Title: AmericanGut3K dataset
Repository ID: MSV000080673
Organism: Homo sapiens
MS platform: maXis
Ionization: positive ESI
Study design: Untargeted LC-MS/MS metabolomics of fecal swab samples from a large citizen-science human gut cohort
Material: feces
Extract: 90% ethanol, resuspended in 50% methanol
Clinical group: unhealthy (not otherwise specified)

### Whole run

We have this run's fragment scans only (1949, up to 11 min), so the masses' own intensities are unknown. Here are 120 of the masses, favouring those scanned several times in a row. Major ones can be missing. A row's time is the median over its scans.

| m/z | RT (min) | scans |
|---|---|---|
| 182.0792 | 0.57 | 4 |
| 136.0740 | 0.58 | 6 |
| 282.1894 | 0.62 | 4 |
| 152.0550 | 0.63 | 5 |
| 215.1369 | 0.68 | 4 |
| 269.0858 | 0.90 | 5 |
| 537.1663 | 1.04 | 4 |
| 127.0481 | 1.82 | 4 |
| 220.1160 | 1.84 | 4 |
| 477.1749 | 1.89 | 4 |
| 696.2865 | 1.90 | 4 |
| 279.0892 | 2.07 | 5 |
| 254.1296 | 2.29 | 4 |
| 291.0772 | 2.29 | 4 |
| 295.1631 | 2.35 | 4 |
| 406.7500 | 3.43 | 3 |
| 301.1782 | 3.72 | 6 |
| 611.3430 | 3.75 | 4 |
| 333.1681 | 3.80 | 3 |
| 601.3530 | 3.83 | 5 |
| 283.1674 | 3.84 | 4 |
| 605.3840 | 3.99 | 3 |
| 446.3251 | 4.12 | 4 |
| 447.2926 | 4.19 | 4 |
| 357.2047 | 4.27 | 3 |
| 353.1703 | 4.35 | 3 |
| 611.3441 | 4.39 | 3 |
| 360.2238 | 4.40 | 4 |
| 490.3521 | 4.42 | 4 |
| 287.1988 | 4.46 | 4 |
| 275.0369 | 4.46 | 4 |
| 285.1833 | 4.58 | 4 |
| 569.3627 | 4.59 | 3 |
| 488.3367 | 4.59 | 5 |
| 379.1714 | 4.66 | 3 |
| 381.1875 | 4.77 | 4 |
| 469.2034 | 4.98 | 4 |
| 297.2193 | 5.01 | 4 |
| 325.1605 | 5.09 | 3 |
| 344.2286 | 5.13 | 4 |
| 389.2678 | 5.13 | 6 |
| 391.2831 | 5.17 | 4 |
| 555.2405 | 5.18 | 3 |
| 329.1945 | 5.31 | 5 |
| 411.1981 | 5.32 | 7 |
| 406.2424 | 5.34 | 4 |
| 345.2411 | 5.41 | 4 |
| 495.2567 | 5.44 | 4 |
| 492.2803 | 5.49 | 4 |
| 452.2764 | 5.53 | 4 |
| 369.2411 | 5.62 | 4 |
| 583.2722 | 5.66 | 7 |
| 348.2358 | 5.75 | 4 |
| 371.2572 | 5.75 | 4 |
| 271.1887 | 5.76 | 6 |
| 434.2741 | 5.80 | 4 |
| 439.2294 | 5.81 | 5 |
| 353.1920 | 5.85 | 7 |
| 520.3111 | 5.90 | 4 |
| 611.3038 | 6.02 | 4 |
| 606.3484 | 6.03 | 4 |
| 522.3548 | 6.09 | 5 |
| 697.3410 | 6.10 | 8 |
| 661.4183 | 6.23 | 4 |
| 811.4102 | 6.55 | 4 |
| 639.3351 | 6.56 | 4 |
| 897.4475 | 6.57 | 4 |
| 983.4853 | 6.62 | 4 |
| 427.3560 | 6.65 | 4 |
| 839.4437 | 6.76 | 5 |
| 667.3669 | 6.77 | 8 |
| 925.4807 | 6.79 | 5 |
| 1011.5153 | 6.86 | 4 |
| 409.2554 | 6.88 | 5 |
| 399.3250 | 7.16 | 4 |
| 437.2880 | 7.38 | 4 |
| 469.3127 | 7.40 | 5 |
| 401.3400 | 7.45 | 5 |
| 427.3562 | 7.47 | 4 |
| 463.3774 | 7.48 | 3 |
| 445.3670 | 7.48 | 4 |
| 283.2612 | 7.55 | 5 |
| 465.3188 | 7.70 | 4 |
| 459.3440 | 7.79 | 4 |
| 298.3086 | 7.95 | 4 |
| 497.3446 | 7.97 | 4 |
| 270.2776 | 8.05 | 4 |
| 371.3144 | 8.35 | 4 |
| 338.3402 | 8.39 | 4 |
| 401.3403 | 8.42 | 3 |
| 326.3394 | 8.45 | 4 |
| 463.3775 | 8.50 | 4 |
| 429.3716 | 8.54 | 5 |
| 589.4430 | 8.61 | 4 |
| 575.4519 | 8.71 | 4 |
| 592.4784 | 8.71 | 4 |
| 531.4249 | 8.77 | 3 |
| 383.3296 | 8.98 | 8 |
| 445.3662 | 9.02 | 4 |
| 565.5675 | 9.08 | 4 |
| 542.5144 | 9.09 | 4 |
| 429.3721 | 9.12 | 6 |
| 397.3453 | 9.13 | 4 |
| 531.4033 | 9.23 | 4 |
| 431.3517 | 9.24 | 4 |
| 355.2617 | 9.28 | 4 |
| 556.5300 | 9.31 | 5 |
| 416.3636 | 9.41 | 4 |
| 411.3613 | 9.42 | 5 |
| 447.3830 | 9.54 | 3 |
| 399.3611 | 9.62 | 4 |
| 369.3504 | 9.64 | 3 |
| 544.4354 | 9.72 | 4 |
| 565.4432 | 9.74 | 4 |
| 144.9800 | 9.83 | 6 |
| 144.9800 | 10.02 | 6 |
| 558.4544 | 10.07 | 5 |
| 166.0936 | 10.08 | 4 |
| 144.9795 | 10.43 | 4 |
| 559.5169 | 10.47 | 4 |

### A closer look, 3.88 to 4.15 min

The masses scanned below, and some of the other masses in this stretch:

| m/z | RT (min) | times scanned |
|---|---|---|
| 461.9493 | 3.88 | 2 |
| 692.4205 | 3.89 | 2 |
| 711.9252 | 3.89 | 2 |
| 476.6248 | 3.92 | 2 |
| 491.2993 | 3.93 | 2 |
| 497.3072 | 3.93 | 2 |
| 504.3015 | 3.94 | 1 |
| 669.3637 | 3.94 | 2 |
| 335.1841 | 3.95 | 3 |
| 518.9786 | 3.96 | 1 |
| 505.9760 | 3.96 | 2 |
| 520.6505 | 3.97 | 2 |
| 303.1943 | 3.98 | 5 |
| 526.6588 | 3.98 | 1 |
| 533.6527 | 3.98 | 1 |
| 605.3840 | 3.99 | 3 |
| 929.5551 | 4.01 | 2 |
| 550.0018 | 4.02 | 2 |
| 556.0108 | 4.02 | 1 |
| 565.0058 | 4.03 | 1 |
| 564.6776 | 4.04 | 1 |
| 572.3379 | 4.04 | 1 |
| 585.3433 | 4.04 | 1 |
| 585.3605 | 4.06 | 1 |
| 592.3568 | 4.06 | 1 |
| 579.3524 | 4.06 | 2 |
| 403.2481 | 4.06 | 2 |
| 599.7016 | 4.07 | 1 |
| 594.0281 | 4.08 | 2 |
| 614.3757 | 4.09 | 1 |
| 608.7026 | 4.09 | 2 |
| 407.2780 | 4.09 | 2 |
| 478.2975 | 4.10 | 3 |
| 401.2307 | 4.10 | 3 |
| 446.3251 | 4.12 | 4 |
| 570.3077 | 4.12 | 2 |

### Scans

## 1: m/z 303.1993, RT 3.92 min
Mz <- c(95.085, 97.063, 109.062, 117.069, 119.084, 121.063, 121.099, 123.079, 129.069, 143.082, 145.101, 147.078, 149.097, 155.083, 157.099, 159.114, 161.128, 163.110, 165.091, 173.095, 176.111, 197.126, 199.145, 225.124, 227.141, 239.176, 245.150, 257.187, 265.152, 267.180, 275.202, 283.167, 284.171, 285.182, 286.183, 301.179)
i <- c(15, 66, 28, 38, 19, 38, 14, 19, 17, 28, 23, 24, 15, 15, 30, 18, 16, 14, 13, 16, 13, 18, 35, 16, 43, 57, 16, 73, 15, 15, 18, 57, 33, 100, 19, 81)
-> Neutral losses: CO to 275.202. Low-mass fragments fit 95.085 C7H11+.

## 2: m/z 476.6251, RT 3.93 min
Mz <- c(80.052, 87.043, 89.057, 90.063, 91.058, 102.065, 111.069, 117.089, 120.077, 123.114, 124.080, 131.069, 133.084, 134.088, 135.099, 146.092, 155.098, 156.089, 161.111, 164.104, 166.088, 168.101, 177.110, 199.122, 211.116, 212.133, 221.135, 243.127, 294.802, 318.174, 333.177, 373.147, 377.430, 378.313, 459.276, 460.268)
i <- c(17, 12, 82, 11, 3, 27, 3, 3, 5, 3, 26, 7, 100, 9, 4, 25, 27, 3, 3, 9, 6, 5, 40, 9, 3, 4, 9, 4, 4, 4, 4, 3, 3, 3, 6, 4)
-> Low-mass fragments fit 89.057 C4H9O2+, 87.043 C4H7O2+.

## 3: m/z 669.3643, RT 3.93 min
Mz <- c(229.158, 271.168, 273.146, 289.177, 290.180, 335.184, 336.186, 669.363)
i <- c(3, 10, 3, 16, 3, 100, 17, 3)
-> Tentative composition C38H53O10+. Estimated probability 0.88.
Annotated peaks: 669.363 precursor | 335.184 C19H27O5+ | 289.177 C18H25O3+

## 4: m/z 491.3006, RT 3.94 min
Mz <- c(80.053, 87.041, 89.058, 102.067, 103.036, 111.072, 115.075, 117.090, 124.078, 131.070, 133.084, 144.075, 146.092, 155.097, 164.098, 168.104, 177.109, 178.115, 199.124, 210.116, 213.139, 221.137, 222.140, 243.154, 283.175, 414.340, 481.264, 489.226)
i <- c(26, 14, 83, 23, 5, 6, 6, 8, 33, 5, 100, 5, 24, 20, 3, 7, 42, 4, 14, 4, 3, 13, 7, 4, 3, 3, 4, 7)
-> Tentative composition C28H43O7+. A better scan would help confirm this. Estimated probability 0.62.
Annotated peaks: 131.070 C6H11O3+ | 117.090 C6H13O2+

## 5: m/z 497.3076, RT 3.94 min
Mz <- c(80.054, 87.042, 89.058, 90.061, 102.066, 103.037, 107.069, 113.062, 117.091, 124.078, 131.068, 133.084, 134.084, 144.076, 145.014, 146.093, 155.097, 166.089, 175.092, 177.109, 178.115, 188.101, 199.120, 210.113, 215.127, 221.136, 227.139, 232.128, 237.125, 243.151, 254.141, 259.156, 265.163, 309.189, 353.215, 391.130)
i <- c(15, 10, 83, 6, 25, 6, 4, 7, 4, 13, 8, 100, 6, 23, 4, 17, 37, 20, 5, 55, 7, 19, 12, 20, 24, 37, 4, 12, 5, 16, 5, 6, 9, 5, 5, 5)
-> Low-mass fragments fit 103.037 C4H7O3+, 89.058 C4H9O2+, 87.042 C4H7O2+.

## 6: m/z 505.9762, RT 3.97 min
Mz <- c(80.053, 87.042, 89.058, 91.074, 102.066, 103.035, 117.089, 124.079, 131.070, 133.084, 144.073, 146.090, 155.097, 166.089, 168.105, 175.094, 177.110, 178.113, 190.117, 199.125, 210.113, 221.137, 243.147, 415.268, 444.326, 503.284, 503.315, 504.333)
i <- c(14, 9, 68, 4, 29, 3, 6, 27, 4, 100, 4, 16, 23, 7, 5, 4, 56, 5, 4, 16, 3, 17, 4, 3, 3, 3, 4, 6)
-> Low-mass fragments fit 89.058 C4H9O2+, 87.042 C4H7O2+.

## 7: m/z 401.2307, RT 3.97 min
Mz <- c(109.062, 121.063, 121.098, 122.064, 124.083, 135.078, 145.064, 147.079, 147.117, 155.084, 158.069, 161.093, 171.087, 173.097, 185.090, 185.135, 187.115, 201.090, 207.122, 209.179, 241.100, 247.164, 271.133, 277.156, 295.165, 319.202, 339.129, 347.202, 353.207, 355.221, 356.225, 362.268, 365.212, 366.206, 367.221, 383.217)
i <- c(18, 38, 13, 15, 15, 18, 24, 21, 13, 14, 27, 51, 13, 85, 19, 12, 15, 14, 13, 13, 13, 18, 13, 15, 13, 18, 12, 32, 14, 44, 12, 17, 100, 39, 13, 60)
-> The ion is C24H33O5+.

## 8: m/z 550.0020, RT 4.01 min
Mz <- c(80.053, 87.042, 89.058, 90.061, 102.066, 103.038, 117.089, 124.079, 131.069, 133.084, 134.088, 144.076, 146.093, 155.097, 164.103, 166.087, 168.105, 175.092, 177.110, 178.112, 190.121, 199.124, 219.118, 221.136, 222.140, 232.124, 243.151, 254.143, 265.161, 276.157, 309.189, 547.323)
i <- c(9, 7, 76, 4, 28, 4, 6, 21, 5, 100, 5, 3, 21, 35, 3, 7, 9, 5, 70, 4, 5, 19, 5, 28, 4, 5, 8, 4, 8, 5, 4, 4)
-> Low-mass fragments fit 89.058 C4H9O2+, 87.042 C4H7O2+.

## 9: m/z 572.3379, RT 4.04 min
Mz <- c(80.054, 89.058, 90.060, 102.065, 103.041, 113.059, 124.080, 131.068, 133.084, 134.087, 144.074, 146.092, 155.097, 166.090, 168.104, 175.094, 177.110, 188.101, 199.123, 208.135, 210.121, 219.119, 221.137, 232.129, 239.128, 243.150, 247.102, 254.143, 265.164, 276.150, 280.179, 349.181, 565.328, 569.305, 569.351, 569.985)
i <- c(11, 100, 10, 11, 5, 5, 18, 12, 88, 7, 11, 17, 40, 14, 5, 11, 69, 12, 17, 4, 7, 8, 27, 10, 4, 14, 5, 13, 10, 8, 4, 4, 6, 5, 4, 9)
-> [M+H]+ of C24H49N3O12, probably [N-]=[N+]=NCCOCCOCCOCCOCCOCCOCCOCCOCCOCCOCCOCCO. A better scan would help confirm this. Estimated probability 0.72.
Annotated peaks: 349.181 C16H29O8+ | 232.129 C14H18NO2+ | 221.137 C10H21O5+ | 210.121 C10H16N3O2+ | 188.101 C7H14N3O3+ | 177.110 C8H17O4+ | 175.094 C8H15O4+ | 144.074 C5H10N3O2+ | 133.084 C6H13O3+ | 131.068 C6H11O3+ | 113.059 C6H9O2+ | 102.065 C3H8N3O+ | 89.058 C4H9O2+
Ranked candidates for C24H49N3O12 [M+H]+: 0.72 [N-]=[N+]=NCCOCCOCCOCCOCCOCCOCCOCCOCCOCCOCCOCCO | 0.28 other

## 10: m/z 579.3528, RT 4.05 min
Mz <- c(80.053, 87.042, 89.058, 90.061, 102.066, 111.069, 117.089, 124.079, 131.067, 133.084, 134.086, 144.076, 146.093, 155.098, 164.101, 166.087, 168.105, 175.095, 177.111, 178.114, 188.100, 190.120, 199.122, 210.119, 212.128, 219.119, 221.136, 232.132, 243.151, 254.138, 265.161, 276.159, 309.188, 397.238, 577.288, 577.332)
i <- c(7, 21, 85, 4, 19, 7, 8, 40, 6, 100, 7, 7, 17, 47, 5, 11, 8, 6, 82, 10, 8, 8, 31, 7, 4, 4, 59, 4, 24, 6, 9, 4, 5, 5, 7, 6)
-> Tentative composition C32H51O9+. A better scan would help confirm this. Estimated probability 0.65.
Annotated peaks: 397.238 C18H37O9+ | 309.188 C14H29O7+ | 265.161 C12H25O6+ | 219.119 C10H19O5+ | 175.095 C8H15O4+ | 117.089 C6H13O2+ | 87.042 C4H7O2+

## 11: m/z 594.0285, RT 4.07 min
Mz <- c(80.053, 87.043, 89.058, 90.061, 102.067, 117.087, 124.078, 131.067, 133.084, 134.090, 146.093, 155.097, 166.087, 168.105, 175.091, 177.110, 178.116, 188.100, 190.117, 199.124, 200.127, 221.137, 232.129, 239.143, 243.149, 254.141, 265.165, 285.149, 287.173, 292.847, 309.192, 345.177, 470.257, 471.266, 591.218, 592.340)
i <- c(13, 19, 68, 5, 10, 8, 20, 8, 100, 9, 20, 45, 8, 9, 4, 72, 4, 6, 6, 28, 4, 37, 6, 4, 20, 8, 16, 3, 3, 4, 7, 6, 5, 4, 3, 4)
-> Low-mass fragments fit 89.058 C4H9O2+, 87.043 C4H7O2+.

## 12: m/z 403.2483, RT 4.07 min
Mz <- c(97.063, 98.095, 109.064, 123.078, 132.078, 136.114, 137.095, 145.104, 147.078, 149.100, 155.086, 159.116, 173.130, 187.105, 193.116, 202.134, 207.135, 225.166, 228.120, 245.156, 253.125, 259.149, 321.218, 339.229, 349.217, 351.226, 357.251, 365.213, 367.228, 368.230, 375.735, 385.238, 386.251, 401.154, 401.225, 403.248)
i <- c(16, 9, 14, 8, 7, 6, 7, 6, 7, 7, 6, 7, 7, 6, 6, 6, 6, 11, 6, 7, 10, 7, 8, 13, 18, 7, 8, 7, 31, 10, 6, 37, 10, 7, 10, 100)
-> Neutral losses: H2O to 385.238, 2 H2O to 367.228, 3 H2O to 349.217, CH2O2 + H2O to 339.229. Low-mass fragments fit 173.130 C13H17+, 159.116 C12H15+, 98.095 C6H12N+.

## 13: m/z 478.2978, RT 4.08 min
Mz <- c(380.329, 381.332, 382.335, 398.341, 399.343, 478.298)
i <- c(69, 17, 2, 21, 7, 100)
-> Ranked ion formulas (unconfirmed): C24H48NO4S2+ 0.53. Top candidate: [M+H]+ of C24H47NO4S2. Under C24H48NO4S2+: assigned product ions: 398.341 C24H48NOS+, 380.329 C24H46NS+. Neutral losses: SO3 to 398.341.

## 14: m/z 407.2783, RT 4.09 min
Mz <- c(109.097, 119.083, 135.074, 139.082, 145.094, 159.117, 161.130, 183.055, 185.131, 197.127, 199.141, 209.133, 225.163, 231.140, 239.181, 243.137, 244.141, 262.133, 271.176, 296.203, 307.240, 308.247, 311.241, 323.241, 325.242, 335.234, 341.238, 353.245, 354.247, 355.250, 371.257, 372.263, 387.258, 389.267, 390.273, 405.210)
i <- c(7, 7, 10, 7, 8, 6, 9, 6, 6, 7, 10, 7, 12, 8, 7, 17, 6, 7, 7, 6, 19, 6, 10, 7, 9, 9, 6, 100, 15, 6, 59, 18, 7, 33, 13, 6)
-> The ion is C24H39O5+. A better scan would help confirm this. Estimated probability 0.98.
Annotated peaks: 371.257 C24H35O3+ loss of 2 H2O | 353.245 C24H33O2+ loss of 3 H2O | 335.234 C24H31O+ | 307.240 C23H31+ | 185.131 C14H17+ | 161.130 C12H17+

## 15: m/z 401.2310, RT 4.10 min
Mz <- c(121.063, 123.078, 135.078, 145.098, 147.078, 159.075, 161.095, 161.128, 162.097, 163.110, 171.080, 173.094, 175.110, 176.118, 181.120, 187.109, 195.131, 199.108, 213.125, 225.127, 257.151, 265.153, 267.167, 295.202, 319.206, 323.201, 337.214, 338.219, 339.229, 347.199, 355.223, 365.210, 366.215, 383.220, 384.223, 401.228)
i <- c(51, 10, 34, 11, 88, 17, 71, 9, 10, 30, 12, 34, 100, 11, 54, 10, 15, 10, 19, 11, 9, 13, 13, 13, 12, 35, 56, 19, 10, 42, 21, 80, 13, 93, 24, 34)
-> C24H33O5+; most likely C24H32O5 as [M+H]+. No structure assigned. Estimated probability 0.91.
Annotated peaks: 401.228 precursor | 383.220 C24H31O4+ loss of H2O | 355.223 C23H31O3+ loss of CH2O2 | 347.199 C24H27O2+ loss of 3 H2O | 339.229 C23H31O2+ loss of CH2O3 | 337.214 C23H29O2+ loss of CH2O2 + H2O | 295.202 C21H27O+ | 257.151 C17H21O2+ | 213.125 C15H17O+ | 187.109 C13H15O+ | 181.120 C11H17O2+ | 175.110 C12H15O+ | 173.094 C12H13O+ | 171.080 C12H11O+ | 163.110 C11H15O+ | 161.095 C11H13O+ | 147.078 C10H11O+ | 135.078 C9H11O+ | 123.078 C8H11O+ | 121.063 C8H9O+

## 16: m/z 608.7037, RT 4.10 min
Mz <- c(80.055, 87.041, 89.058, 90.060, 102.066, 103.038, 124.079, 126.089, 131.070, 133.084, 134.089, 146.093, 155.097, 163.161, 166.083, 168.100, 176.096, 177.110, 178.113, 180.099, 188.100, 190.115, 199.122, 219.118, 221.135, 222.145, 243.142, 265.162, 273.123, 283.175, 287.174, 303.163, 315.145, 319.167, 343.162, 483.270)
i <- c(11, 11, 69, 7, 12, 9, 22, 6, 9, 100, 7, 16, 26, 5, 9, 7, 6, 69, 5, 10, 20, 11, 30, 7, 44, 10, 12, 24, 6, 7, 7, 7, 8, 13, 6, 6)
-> Low-mass fragments fit 103.038 C4H7O3+, 89.058 C4H9O2+.

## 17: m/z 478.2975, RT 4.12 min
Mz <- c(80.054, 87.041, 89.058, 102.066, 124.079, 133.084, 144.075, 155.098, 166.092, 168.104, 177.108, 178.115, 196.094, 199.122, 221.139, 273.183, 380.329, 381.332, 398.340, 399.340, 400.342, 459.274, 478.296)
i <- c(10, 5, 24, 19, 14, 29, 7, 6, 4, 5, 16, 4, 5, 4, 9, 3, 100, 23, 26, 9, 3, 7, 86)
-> Tentative composition C27H44NO4S+. A better scan would help confirm this. Estimated probability 0.73.
Annotated peaks: 478.296 precursor | 380.329 C27H42N+ loss of H2O4S | 196.094 C10H14NO3+

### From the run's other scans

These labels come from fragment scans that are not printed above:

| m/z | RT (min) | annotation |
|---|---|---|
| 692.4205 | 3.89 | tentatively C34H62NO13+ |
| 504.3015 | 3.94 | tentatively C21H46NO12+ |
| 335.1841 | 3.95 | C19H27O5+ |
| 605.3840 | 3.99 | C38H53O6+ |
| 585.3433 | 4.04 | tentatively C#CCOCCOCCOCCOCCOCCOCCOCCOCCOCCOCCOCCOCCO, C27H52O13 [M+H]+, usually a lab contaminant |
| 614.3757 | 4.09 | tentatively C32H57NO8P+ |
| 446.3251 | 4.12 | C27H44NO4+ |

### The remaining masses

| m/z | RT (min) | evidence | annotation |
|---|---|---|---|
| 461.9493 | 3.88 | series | probably an ethoxylated polymer, one of a series with steps of C2H4O |
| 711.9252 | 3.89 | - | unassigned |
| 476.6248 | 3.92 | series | probably an ethoxylated polymer, one of a series with steps of C2H4O |
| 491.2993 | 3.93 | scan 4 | tentatively C28H43O7+, in a PEG-type series, so probably a contaminant |
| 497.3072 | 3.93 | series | probably an ethoxylated polymer, one of a series with steps of C2H4O |
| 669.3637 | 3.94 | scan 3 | tentatively C38H53O10+ |
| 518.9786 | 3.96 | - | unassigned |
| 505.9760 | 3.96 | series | probably an ethoxylated polymer, one of a series with steps of C2H4O |
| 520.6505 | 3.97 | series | probably an ethoxylated polymer, one of a series with steps of C2H4O |
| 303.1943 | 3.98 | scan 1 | unassigned |
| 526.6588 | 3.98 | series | probably an ethoxylated polymer, one of a series with steps of C2H4O |
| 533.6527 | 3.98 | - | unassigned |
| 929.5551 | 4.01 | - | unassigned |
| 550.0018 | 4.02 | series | probably an ethoxylated polymer, one of a series with steps of C2H4O |
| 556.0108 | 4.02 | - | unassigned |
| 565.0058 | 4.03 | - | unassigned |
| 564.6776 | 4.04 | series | probably an ethoxylated polymer, one of a series with steps of C2H4O |
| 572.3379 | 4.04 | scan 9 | likely [N-]=[N+]=NCCOCCOCCOCCOCCOCCOCCOCCOCCOCCOCCOCCO, C24H49N3O12 [M+H]+, usually a lab contaminant |
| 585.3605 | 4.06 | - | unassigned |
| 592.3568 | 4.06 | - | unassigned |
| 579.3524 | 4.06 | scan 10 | tentatively C32H51O9+, in a PEG-type series, so probably a contaminant |
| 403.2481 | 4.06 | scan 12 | unassigned |
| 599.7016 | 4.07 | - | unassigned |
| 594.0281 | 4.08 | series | probably an ethoxylated polymer, one of a series with steps of C2H4O |
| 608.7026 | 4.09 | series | probably an ethoxylated polymer, one of a series with steps of C2H4O |
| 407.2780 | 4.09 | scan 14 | probably C24H39O5+ |
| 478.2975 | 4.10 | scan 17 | tentatively C27H44NO4S+ |
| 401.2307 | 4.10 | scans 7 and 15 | probably C24H32O5 [M+H]+ |
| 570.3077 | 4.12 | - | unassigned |